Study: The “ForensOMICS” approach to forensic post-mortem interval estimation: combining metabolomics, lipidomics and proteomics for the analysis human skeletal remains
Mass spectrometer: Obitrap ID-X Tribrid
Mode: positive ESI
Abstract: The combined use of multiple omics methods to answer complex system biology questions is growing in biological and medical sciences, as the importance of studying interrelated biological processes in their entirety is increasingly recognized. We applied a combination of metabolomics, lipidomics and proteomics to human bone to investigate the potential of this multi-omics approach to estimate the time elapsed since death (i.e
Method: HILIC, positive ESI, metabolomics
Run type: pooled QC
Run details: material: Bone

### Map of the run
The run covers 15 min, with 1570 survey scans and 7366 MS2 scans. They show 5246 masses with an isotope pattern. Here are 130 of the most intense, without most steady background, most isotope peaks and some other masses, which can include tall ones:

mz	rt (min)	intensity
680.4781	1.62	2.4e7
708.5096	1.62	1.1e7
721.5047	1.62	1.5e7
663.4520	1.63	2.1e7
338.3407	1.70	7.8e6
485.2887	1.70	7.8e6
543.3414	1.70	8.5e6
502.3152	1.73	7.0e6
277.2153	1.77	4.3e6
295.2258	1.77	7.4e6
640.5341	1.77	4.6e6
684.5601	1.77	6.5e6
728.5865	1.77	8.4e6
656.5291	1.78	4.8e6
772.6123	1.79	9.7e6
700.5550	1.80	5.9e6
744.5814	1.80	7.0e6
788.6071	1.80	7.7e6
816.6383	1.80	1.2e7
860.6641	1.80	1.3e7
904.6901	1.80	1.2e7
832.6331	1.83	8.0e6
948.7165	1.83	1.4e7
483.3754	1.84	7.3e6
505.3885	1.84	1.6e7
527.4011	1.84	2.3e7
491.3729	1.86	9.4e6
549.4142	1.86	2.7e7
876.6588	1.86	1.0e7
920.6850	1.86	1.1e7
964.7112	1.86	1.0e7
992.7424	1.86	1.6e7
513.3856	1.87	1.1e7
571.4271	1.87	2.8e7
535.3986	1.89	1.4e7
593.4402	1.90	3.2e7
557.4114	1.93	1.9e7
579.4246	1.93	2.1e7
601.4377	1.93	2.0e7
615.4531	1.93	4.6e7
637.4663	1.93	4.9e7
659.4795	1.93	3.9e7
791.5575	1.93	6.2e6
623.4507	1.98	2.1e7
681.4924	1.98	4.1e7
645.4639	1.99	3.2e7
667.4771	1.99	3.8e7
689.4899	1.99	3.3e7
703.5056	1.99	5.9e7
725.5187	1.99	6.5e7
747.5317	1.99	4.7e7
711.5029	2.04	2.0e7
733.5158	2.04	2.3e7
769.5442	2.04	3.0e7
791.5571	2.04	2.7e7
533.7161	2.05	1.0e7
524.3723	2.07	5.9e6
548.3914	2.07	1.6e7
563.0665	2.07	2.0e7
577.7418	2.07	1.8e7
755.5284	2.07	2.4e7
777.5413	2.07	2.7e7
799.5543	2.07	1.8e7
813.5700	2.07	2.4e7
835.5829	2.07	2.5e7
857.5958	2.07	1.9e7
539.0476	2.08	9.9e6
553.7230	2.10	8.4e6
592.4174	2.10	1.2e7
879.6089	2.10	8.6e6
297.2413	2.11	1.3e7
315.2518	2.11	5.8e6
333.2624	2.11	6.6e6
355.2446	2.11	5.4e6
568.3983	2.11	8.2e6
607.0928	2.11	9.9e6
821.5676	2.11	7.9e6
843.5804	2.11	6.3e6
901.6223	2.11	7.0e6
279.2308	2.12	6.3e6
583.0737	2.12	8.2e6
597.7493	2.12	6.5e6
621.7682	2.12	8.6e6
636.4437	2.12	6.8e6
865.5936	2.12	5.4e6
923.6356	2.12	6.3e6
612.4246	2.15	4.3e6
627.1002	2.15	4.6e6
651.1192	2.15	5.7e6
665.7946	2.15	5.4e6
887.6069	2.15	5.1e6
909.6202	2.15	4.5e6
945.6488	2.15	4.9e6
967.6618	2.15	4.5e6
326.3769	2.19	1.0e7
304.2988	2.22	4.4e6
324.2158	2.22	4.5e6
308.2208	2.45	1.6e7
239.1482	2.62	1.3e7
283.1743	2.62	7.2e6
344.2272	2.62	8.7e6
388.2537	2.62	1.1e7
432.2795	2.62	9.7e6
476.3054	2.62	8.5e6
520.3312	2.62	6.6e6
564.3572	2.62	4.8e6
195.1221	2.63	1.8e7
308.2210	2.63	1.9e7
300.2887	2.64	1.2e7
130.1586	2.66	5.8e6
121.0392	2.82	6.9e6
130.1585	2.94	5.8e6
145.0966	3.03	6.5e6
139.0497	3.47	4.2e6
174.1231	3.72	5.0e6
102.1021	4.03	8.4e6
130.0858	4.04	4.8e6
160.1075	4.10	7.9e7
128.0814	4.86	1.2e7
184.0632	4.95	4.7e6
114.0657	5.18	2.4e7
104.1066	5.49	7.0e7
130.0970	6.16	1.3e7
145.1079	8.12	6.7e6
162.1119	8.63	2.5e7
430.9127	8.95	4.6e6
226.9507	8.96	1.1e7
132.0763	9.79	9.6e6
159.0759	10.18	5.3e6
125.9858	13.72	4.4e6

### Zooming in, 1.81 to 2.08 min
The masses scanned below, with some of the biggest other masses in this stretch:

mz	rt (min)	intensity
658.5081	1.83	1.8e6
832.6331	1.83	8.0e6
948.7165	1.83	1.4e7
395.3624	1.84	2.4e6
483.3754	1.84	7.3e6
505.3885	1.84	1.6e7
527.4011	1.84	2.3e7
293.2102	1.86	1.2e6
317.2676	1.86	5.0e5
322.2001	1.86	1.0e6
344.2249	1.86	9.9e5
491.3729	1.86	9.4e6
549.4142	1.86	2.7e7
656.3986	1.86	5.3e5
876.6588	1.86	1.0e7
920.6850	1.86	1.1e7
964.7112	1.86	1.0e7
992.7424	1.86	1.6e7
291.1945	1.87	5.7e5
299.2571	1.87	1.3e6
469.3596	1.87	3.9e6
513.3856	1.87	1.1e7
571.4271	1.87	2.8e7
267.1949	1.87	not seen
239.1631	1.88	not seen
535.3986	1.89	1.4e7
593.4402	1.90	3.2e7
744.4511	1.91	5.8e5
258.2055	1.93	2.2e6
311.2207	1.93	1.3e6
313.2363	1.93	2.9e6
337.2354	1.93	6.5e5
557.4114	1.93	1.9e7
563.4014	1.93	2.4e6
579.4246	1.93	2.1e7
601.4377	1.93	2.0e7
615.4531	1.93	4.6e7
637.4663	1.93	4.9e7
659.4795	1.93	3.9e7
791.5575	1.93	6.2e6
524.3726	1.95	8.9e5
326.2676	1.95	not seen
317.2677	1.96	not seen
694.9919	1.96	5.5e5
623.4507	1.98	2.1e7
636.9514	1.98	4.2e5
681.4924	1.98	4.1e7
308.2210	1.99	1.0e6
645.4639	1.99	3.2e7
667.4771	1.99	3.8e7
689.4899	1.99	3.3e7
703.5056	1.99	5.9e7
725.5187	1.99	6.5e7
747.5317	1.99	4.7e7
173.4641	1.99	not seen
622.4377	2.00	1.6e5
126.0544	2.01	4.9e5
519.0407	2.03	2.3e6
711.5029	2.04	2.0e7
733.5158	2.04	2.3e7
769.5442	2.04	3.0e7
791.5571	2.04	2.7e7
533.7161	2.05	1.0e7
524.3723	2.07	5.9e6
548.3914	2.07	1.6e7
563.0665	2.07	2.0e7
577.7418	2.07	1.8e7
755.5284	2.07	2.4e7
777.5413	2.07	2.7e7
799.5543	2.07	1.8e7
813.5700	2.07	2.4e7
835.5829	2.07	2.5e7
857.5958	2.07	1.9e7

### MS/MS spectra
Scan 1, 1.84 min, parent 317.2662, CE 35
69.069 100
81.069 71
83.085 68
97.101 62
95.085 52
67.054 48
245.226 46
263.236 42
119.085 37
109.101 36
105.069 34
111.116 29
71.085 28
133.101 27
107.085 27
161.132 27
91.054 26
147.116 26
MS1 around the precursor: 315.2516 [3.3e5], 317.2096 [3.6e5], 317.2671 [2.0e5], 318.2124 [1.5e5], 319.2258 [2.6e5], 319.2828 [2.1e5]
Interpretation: [M+H]+ of C18H36O4; probably 9,10-Dihydroxystearic acid, CCCCCCCCC(O)C(O)CCCCCCCC(=O)O or a near isomer. The spectrum may be mixed.
Peak formulas, by exact mass: 67.054 C5H7+; 69.069 C5H9+; 71.085 C5H11+; 81.069 C6H9+; 83.085 C6H11+; 91.054 C7H7+; 95.085 C7H11+; 97.101 C7H13+; 105.069 C8H9+; 107.085 C8H11+; 109.101 C8H13+; 111.116 C8H15+; 119.085 C9H11+; 133.101 C10H13+; 147.116 C11H15+; 161.132 C12H17+; 245.226 C18H29+; 263.236 C18H31O+ loss of 3 H2O

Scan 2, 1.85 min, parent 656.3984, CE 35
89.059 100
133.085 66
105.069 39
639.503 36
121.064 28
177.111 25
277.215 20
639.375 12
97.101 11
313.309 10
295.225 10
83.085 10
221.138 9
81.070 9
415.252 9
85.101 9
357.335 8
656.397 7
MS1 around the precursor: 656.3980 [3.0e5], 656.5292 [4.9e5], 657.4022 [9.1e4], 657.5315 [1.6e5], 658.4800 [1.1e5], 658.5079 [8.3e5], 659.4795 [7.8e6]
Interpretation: Likely formula C34H54O11 ([M+NH4]+, ion C34H58NO11+). A better scan would help confirm this. The spectrum may be mixed.
Ranked candidates for C34H54O11 [M+NH4]+: CC(c1ccccc1)c1ccc(OCCOCCOCCOCCOCCOCCOCCOCCOCCOCCO)cc1 (in silico) (0.07); CC(c1ccccc1)c1ccccc1OCCOCCOCCOCCOCCOCCOCCOCCOCCOCCO (in silico) (0.03); none of these (0.90)
Peak formulas, by exact mass: 81.070 C6H9+; 83.085 C6H11+; 85.101 C6H13+; 89.059 C4H9O2+; 97.101 C7H13+; 105.069 C8H9+; 121.064 C8H9O+; 133.085 C6H13O3+; 177.111 C8H17O4+; 221.138 C10H21O5+; 277.215 C18H29O2+; 295.225 C18H31O3+; 313.309 C20H41O2+; 357.335 C22H45O3+; 415.252 C18H39O10+; 656.397 C34H58NO11+ (precursor)

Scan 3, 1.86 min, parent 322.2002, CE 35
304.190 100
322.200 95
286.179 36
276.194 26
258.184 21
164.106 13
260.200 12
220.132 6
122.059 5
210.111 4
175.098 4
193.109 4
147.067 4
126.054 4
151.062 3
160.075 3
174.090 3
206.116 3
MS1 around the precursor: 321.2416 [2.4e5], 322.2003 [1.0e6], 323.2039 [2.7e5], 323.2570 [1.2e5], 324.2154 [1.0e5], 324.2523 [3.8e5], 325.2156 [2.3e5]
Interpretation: Likely formula C18H27NO4 ([M+H]+, ion C18H28NO4+).
Peak formulas, by exact mass: 122.059 C7H8NO+; 164.106 C10H14NO+; 210.111 C11H16NO3+; 220.132 C13H18NO2+; 258.184 C17H24NO+ loss of CH2O2 + H2O; 260.200 C17H26NO+ loss of CH2O3; 276.194 C17H26NO2+ loss of CH2O2; 286.179 C18H24NO2+ loss of 2 H2O; 304.190 C18H26NO3+ loss of H2O; 322.200 C18H28NO4+ (precursor)

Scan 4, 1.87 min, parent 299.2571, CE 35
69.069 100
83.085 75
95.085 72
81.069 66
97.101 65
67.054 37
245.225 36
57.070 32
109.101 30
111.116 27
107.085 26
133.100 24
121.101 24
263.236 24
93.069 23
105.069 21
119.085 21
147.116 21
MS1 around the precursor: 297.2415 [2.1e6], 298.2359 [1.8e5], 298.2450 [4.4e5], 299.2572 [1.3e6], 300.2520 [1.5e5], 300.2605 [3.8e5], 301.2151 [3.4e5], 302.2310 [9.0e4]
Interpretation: Comes out with scan 1, and together they fit one molecule, C18H36O4, as [M+H]+ there and [M+H-H2O]+ here. The ion is then C18H35O3+.
Peak formulas, by exact mass: 57.070 C4H9+; 67.054 C5H7+; 69.069 C5H9+; 81.069 C6H9+; 83.085 C6H11+; 93.069 C7H9+; 95.085 C7H11+; 97.101 C7H13+; 105.069 C8H9+; 107.085 C8H11+; 109.101 C8H13+; 111.116 C8H15+; 119.085 C9H11+; 121.101 C9H13+; 133.100 C10H13+; 147.116 C11H15+; 245.225 C18H29+ loss of 3 H2O; 263.236 C18H31O+ loss of 2 H2O

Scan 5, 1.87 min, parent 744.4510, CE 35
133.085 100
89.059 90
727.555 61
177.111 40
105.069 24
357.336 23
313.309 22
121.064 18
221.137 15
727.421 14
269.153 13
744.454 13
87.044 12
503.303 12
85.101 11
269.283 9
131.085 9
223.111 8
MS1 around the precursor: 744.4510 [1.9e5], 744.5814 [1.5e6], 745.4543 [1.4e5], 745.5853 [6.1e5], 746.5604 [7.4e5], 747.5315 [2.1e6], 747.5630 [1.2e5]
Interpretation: Likely formula C38H62O13 ([M+NH4]+, ion C38H66NO13+). A better scan would help confirm this. The spectrum may be mixed.
Ranked candidates for C38H62O13 [M+NH4]+: CC(c1ccccc1)c1ccc(OCCOCCOCCOCCOCCOCCOCCOCCOCCOCCOCCOCCO)cc1 (in silico) (0.10); OCCOCCOCCOCCOCCOCCOCCOCCOCCOCCOCCOCCOc1ccc(CCc2ccccc2)cc1 (in silico) (0.04); none of these (0.86)
Peak formulas, by exact mass: 85.101 C6H13+; 87.044 C4H7O2+; 89.059 C4H9O2+; 105.069 C8H9+; 121.064 C8H9O+; 131.085 C10H11+; 133.085 C6H13O3+; 177.111 C8H17O4+; 221.137 C10H21O5+; 223.111 C16H15O+; 269.283 C18H37O+; 313.309 C20H41O2+; 503.303 C22H47O12+; 727.421 C38H63O13+ loss of NH3; 744.454 C38H66NO13+ (precursor)

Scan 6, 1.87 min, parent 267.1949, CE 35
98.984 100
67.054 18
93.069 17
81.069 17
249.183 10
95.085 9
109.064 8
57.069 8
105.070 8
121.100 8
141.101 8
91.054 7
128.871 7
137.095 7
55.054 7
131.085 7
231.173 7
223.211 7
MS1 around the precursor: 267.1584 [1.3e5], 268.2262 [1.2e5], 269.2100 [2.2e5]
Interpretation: Composition C16H27O3+; not identified further. A better scan would help confirm this. Some main peaks are unassigned, so the spectrum may be mixed.

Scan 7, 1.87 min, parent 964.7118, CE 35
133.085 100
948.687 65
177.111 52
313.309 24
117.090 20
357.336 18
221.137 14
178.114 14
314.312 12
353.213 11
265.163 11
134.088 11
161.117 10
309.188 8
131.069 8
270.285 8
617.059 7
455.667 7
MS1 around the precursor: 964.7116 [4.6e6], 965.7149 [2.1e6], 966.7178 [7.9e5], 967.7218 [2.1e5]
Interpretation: Likely formula C48H98O17 ([M+NH4]+, ion C48H102NO17+).
Ranked candidates for C48H98O17 [M+NH4]+: CCCCCCCCCCCCCCCCOCCOCCOCCOCCOCCOCCOCCOCCOCCOCCOCCOCCOCCOCCOCCOCCO (0.49); none of these (0.51)
Peak formulas, by exact mass: 117.090 C6H13O2+; 131.069 C6H11O3+; 133.085 C6H13O3+; 161.117 C8H17O3+; 177.111 C8H17O4+; 221.137 C10H21O5+; 265.163 C12H25O6+; 309.188 C14H29O7+; 313.309 C20H41O2+

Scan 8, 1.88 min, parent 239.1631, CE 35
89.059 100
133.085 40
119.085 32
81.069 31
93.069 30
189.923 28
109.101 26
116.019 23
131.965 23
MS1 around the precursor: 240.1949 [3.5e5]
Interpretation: Tentative composition C14H23O3+.
Peak formulas, by exact mass: 81.069 C6H9+; 93.069 C7H9+; 109.101 C8H13+; 119.085 C9H11+

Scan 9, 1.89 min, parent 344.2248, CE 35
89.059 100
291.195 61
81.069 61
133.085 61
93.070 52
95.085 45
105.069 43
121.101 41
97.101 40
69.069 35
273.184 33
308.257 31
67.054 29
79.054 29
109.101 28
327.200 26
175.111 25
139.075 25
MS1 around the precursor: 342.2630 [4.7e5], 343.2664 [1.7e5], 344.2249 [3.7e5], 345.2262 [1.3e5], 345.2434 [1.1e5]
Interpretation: Not annotated.

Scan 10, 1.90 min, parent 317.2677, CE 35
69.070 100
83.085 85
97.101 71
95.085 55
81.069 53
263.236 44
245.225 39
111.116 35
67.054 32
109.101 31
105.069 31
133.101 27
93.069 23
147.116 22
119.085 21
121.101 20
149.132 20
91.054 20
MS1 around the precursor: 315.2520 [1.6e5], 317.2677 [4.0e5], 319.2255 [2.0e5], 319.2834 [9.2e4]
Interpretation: Likely formula C18H36O4 ([M+H]+, ion C18H37O4+). Likely class: Fatty Acyls.
Peak formulas, by exact mass: 67.054 C5H7+; 69.070 C5H9+; 81.069 C6H9+; 83.085 C6H11+; 91.054 C7H7+; 93.069 C7H9+; 95.085 C7H11+; 97.101 C7H13+; 105.069 C8H9+; 109.101 C8H13+; 111.116 C8H15+; 119.085 C9H11+; 121.101 C9H13+; 133.101 C10H13+; 147.116 C11H15+; 149.132 C11H17+; 245.225 C18H29+; 263.236 C18H31O+ loss of 3 H2O

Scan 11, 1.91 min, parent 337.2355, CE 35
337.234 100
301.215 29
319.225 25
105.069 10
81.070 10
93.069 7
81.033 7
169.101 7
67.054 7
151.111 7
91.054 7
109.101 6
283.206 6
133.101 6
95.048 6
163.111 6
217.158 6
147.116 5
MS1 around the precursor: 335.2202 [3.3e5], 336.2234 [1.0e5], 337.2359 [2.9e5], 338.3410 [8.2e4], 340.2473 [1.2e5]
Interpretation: Composition C20H33O4+; not identified further.
Peak formulas, by exact mass: 67.054 C5H7+; 81.033 C5H5O+; 81.070 C6H9+; 91.054 C7H7+; 93.069 C7H9+; 95.048 C6H7O+; 105.069 C8H9+; 109.101 C8H13+; 133.101 C10H13+; 147.116 C11H15+; 151.111 C10H15O+; 163.111 C11H15O+; 169.101 C13H13+; 217.158 C15H21O+; 301.215 C20H29O2+ loss of 2 H2O; 319.225 C20H31O3+ loss of H2O; 337.234 C20H33O4+ (precursor)

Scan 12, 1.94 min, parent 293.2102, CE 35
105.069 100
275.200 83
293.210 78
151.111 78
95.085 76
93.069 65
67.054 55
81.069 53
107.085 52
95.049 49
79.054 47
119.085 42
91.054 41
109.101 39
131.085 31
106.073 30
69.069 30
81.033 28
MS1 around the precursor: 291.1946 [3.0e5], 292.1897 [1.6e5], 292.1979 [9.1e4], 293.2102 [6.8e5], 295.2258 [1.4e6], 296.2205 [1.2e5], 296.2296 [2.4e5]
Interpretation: Composition C18H29O3+; not identified further.
Peak formulas, by exact mass: 67.054 C5H7+; 69.069 C5H9+; 79.054 C6H7+; 81.033 C5H5O+; 81.069 C6H9+; 91.054 C7H7+; 93.069 C7H9+; 95.049 C6H7O+; 95.085 C7H11+; 105.069 C8H9+; 107.085 C8H11+; 109.101 C8H13+; 119.085 C9H11+; 131.085 C10H11+; 151.111 C10H15O+; 275.200 C18H27O2+ loss of H2O; 293.210 C18H29O3+ (precursor)

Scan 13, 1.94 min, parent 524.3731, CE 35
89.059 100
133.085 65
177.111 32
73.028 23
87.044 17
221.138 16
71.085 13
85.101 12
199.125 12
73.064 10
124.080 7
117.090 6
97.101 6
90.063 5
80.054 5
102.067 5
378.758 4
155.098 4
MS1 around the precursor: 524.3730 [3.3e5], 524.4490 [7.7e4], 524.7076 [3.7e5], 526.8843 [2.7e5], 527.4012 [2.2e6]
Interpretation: No annotation. The spectrum may be mixed.

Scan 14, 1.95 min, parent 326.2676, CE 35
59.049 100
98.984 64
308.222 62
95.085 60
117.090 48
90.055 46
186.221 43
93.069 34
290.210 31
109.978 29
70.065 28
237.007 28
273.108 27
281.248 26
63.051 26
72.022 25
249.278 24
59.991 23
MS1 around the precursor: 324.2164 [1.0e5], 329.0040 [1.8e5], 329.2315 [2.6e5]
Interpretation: Likely formula C19H35NO3 ([M+H]+, ion C19H36NO3+).

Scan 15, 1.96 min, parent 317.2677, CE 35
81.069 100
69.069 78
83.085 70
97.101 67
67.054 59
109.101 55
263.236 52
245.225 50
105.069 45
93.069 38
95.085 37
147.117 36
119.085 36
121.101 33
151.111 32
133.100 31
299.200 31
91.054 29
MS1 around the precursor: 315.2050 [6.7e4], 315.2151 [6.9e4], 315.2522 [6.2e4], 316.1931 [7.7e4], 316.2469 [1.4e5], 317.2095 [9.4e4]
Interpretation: [M+H]+ of C18H36O4; probably 9,10-Dihydroxystearic acid, CCCCCCCCC(O)C(O)CCCCCCCC(=O)O or a near isomer. Likely class: Fatty Acyls.
Peak formulas, by exact mass: 67.054 C5H7+; 69.069 C5H9+; 81.069 C6H9+; 83.085 C6H11+; 91.054 C7H7+; 93.069 C7H9+; 95.085 C7H11+; 97.101 C7H13+; 105.069 C8H9+; 109.101 C8H13+; 119.085 C9H11+; 121.101 C9H13+; 133.100 C10H13+; 147.117 C11H15+; 151.111 C10H15O+; 245.225 C18H29+; 263.236 C18H31O+ loss of 3 H2O

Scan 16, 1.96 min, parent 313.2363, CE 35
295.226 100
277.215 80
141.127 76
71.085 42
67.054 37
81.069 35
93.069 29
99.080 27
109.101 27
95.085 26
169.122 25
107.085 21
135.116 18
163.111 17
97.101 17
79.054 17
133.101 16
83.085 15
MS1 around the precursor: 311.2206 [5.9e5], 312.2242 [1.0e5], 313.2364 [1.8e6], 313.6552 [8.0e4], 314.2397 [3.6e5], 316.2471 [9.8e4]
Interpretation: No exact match. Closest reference: FA 18:2;O3 ([M+H-H2O]+ 311.2217), shifted by +2.0157 (+H2). Ion formula C18H33O4+. Suggests two more hydrogens (a reduced form). Treat the relationship as a lead only.
Peak formulas, by exact mass: 67.054 C5H7+; 71.085 C5H11+; 79.054 C6H7+; 81.069 C6H9+; 83.085 C6H11+; 93.069 C7H9+; 95.085 C7H11+; 97.101 C7H13+; 99.080 C6H11O+; 107.085 C8H11+; 109.101 C8H13+; 133.101 C10H13+; 135.116 C10H15+; 163.111 C11H15O+; 277.215 C18H29O2+ loss of 2 H2O; 295.226 C18H31O3+ loss of H2O

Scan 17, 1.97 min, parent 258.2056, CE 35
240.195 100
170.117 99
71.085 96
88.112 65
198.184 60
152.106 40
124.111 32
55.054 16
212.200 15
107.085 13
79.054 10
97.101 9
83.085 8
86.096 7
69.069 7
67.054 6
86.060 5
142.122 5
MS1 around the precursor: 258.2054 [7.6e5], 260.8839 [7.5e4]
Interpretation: Likely formula C14H27NO3 ([M+H]+, ion C14H28NO3+).
Ranked candidates for C14H27NO3 [M+H]+: 9-oxo-9-(pentylamino)nonanoic acid, CCCCCNC(=O)CCCCCCCC(=O)O (0.20); CCC(C)CNC(=O)CCCCCCCC(=O)O (in silico) (0.04); none of these (0.76)
Peak formulas, by exact mass: 55.054 C4H7+; 67.054 C5H7+; 69.069 C5H9+; 71.085 C5H11+; 79.054 C6H7+; 83.085 C6H11+; 86.060 C4H8NO+; 86.096 C5H12N+; 88.112 C5H14N+; 97.101 C7H13+; 107.085 C8H11+; 124.111 C8H14N+; 142.122 C8H16NO+; 170.117 C9H16NO2+ loss of C5H12O; 198.184 C12H24NO+ loss of C2H4O2; 212.200 C13H26NO+ loss of CH2O2; 240.195 C14H26NO2+ loss of H2O

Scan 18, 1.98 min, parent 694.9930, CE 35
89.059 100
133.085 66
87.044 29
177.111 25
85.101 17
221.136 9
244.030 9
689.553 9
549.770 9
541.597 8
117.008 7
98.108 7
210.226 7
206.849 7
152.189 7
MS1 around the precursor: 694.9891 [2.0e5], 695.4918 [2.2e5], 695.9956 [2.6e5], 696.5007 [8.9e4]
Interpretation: No annotation. The spectrum may be mixed.

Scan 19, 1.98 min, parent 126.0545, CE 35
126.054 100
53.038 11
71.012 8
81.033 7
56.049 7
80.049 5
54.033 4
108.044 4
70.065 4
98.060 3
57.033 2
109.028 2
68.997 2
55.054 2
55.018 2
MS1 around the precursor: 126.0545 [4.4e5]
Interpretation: Likely formula C6H7NO2 ([M+H]+, ion C6H8NO2+).
Ranked candidates for C6H7NO2 [M+H]+: 2-methyl-4H-1,4-oxazepin-5-one, CC1=CNC(=O)C=CO1 (0.06); Cc1occc(=O)c1N (in silico) (0.04); Cc1c(N)occc1=O (in silico) (0.03); none of these (0.87)
Peak formulas, by exact mass: 53.038 C4H5+ loss of C2H3NO2; 54.033 C3H4N+ loss of C3H4O2; 55.018 C3H3O+ loss of C3H5NO; 55.054 C4H7+ loss of C2HNO2; 56.049 C3H6N+ loss of C3H2O2; 57.033 C3H5O+ loss of C3H3NO; 68.997 C3HO2+ loss of C3H7N; 70.065 C4H8N+ loss of C2O2; 71.012 C3H3O2+ loss of C3H5N; 80.049 C5H6N+ loss of CH2O2; 81.033 C5H5O+ loss of CH3NO; 98.060 C5H8NO+ loss of CO; 108.044 C6H6NO+ loss of H2O; 109.028 C6H5O2+ loss of NH3; 126.054 C6H8NO2+ (precursor)

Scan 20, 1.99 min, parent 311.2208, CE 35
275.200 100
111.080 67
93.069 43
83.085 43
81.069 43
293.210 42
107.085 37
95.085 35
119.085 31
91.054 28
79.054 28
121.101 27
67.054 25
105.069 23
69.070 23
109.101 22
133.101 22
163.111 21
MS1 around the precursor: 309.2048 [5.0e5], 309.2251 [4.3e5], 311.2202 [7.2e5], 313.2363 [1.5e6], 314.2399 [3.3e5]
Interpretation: Composition C18H31O4+; not identified further. Likely class: Fatty Acyls.
Peak formulas, by exact mass: 67.054 C5H7+; 69.070 C5H9+; 79.054 C6H7+; 81.069 C6H9+; 83.085 C6H11+; 91.054 C7H7+; 93.069 C7H9+; 95.085 C7H11+; 105.069 C8H9+; 107.085 C8H11+; 109.101 C8H13+; 111.080 C7H11O+; 119.085 C9H11+; 121.101 C9H13+; 133.101 C10H13+; 163.111 C11H15O+; 275.200 C18H27O2+ loss of 2 H2O; 293.210 C18H29O3+ loss of H2O

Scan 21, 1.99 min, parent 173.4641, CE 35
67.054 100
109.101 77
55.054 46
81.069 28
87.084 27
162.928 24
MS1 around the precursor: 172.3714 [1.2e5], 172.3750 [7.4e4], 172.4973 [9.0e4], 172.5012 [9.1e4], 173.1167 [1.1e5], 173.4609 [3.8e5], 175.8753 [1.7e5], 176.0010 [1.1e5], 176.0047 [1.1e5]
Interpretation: No confident match or formula.

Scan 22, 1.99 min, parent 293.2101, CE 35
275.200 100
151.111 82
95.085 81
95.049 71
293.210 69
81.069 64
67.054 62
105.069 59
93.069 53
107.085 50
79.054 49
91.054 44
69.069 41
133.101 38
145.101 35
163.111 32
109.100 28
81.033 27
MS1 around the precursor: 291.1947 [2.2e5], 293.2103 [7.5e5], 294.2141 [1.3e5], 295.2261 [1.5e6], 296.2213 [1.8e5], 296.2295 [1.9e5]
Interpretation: Appears at about the same time as scan 20, which has this ion among its fragments, so it may be a piece formed before the scan. Going by this scan only: Composition C18H29O3+; not identified further. Likely class: Fatty Acyls.
Peak formulas, by exact mass: 67.054 C5H7+; 69.069 C5H9+; 79.054 C6H7+; 81.033 C5H5O+; 81.069 C6H9+; 91.054 C7H7+; 93.069 C7H9+; 95.049 C6H7O+; 95.085 C7H11+; 105.069 C8H9+; 107.085 C8H11+; 109.100 C8H13+; 133.101 C10H13+; 145.101 C11H13+; 151.111 C10H15O+; 163.111 C11H15O+; 275.200 C18H27O2+ loss of H2O; 293.210 C18H29O3+ (precursor)

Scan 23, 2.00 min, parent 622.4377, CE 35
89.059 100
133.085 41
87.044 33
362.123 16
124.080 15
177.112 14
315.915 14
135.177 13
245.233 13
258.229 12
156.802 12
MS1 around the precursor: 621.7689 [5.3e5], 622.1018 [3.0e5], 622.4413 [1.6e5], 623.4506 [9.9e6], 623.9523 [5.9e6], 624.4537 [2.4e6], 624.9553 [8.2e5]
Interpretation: No confident match or formula. The spectrum may be mixed.

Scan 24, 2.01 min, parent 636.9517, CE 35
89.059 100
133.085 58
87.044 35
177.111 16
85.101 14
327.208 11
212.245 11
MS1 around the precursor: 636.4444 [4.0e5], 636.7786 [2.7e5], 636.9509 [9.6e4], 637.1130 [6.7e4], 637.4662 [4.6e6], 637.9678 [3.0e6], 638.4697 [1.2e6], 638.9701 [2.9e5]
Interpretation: Not annotated. The spectrum may be mixed.

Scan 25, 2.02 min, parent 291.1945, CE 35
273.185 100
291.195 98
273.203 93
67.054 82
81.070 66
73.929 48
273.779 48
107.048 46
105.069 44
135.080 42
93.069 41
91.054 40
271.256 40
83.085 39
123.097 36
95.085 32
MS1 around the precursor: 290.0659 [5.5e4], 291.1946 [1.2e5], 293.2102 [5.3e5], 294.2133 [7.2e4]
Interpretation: Composition C18H27O3+; not identified further.
Ranked candidates for C18H26O3 [M+H]+: CC12CCC3C4CCC(=O)C=C4C(O)CC3C1CCC2O (0.24); oxabolone, CC12CCC3C4CCC(=O)C(O)=C4CCC3C1CCC2O (0.19); CC12CCC3C(CCC4=CC(=O)CC(O)C43)C1CCC2O (0.13); none of these (0.44)
Peak formulas, by exact mass: 67.054 C5H7+; 81.070 C6H9+; 83.085 C6H11+; 91.054 C7H7+; 93.069 C7H9+; 95.085 C7H11+; 105.069 C8H9+; 107.048 C7H7O+; 135.080 C9H11O+; 291.195 C18H27O3+ (precursor)

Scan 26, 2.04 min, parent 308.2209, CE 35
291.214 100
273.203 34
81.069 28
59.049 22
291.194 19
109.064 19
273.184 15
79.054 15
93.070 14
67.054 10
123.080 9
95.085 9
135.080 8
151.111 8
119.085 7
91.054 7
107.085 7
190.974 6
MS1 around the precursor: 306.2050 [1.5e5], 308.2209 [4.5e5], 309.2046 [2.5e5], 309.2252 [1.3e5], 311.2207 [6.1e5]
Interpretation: Tentative composition C18H30NO3+. Some main peaks are unassigned, so the spectrum may be mixed.

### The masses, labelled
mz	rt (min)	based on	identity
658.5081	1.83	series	likely an ethoxylated polymer, one of a series 44.026 Da apart in neutral mass
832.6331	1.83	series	likely an ethoxylated polymer, one of a series 44.026 Da apart in neutral mass
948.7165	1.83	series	likely an ethoxylated polymer, one of a series 44.026 Da apart in neutral mass
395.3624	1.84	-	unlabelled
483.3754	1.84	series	likely an ethoxylated polymer, one of a series 44.026 Da apart in neutral mass
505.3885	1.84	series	likely an ethoxylated polymer, one of a series 44.026 Da apart in neutral mass
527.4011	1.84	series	likely an ethoxylated polymer, one of a series 44.026 Da apart in neutral mass
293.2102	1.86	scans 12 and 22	C18H29O3+
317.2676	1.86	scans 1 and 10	likely 9,10-Dihydroxystearic acid or an isomer, C18H36O4 [M+H]+ (the spectrum may be mixed)
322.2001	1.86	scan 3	probably C18H27NO4 [M+H]+
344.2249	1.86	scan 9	unlabelled
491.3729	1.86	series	likely an ethoxylated polymer, one of a series 44.026 Da apart in neutral mass
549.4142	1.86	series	likely an ethoxylated polymer, one of a series 44.026 Da apart in neutral mass
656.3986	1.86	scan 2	probably C34H54O11 [M+NH4]+ (the spectrum may be mixed), in a PEG-type series, so probably a contaminant
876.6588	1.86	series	likely an ethoxylated polymer, one of a series 44.026 Da apart in neutral mass
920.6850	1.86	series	likely an ethoxylated polymer, one of a series 44.026 Da apart in neutral mass
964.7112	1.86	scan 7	probably C48H98O17 [M+NH4]+, in a PEG-type series, so probably a contaminant
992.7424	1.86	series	likely an ethoxylated polymer, one of a series 44.026 Da apart in neutral mass
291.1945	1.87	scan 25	C18H27O3+, in a PEG-type series, so probably a contaminant
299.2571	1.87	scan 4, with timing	probably [M+H-H2O]+ of the molecule that gives 317.2676 (likely 9,10-Dihydroxystearic acid or an isomer)
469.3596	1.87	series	likely an ethoxylated polymer, one of a series 44.026 Da apart in neutral mass
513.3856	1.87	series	likely an ethoxylated polymer, one of a series 44.026 Da apart in neutral mass
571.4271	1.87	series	likely an ethoxylated polymer, one of a series 44.026 Da apart in neutral mass
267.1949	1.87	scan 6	probably C16H27O3+ (the spectrum may be mixed) (not in the survey scan, so doubtful)
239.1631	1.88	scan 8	tentatively C14H23O3+ (not in the survey scan, so doubtful)
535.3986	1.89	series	likely an ethoxylated polymer, one of a series 44.026 Da apart in neutral mass
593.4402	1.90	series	likely an ethoxylated polymer, one of a series 44.026 Da apart in neutral mass
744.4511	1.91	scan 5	probably C38H62O13 [M+NH4]+ (the spectrum may be mixed), in a PEG-type series, so probably a contaminant
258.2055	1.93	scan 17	probably C14H27NO3 [M+H]+
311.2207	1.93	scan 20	C18H31O4+
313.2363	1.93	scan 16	C18H33O4+
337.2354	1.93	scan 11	C20H33O4+
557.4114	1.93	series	likely an ethoxylated polymer, one of a series 44.026 Da apart in neutral mass
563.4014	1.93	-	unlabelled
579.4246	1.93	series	likely an ethoxylated polymer, one of a series 44.026 Da apart in neutral mass
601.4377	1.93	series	likely an ethoxylated polymer, one of a series 44.026 Da apart in neutral mass
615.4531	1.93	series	likely an ethoxylated polymer, one of a series 44.026 Da apart in neutral mass
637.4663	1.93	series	likely an ethoxylated polymer, one of a series 44.026 Da apart in neutral mass
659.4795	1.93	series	likely an ethoxylated polymer, one of a series 44.026 Da apart in neutral mass
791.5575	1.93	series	likely an ethoxylated polymer, one of a series 44.026 Da apart in neutral mass
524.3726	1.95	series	likely an ethoxylated polymer, one of a series 44.026 Da apart in neutral mass
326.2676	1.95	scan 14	probably C19H35NO3 [M+H]+ (not in the survey scan, so doubtful)
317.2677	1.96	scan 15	likely 9,10-Dihydroxystearic acid or an isomer, C18H36O4 [M+H]+ (not in the survey scan, so doubtful)
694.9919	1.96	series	likely an ethoxylated polymer, one of a series 44.026 Da apart in neutral mass
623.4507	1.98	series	likely an ethoxylated polymer, one of a series 44.026 Da apart in neutral mass
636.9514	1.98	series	likely an ethoxylated polymer, one of a series 44.026 Da apart in neutral mass
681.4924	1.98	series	likely an ethoxylated polymer, one of a series 44.026 Da apart in neutral mass
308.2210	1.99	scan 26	tentatively C18H30NO3+ (the spectrum may be mixed)
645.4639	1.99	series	likely an ethoxylated polymer, one of a series 44.026 Da apart in neutral mass
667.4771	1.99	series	likely an ethoxylated polymer, one of a series 44.026 Da apart in neutral mass
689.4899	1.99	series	likely an ethoxylated polymer, one of a series 44.026 Da apart in neutral mass
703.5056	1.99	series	likely an ethoxylated polymer, one of a series 44.026 Da apart in neutral mass
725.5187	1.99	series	likely an ethoxylated polymer, one of a series 44.026 Da apart in neutral mass
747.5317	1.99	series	likely an ethoxylated polymer, one of a series 44.026 Da apart in neutral mass
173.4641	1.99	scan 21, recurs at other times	unlabelled (perhaps background, or a peak's tail)
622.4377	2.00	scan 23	unlabelled
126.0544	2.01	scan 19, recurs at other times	probably C6H7NO2 [M+H]+ (perhaps background, or a peak's tail)
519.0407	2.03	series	likely an ethoxylated polymer, one of a series 44.026 Da apart in neutral mass
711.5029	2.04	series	likely an ethoxylated polymer, one of a series 44.026 Da apart in neutral mass
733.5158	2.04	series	likely an ethoxylated polymer, one of a series 44.026 Da apart in neutral mass
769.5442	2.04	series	likely an ethoxylated polymer, one of a series 44.026 Da apart in neutral mass
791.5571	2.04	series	likely an ethoxylated polymer, one of a series 44.026 Da apart in neutral mass
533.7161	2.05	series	likely an ethoxylated polymer, one of a series 44.026 Da apart in neutral mass
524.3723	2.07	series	likely an ethoxylated polymer, one of a series 44.026 Da apart in neutral mass
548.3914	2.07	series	likely an ethoxylated polymer, one of a series 44.026 Da apart in neutral mass
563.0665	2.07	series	likely an ethoxylated polymer, one of a series 44.026 Da apart in neutral mass
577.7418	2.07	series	likely an ethoxylated polymer, one of a series 44.026 Da apart in neutral mass
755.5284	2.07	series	likely an ethoxylated polymer, one of a series 44.026 Da apart in neutral mass
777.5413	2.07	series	likely an ethoxylated polymer, one of a series 44.026 Da apart in neutral mass
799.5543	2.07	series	likely an ethoxylated polymer, one of a series 44.026 Da apart in neutral mass
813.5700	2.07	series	likely an ethoxylated polymer, one of a series 44.026 Da apart in neutral mass
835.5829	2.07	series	likely an ethoxylated polymer, one of a series 44.026 Da apart in neutral mass
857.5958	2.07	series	likely an ethoxylated polymer, one of a series 44.026 Da apart in neutral mass

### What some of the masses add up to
- At 1.86 min, 2 masses probably come from one molecule, likely 9,10-Dihydroxystearic acid or an isomer (C18H36O4): 317.2676 [M+H]+ and 299.2571 [M+H-H2O]+.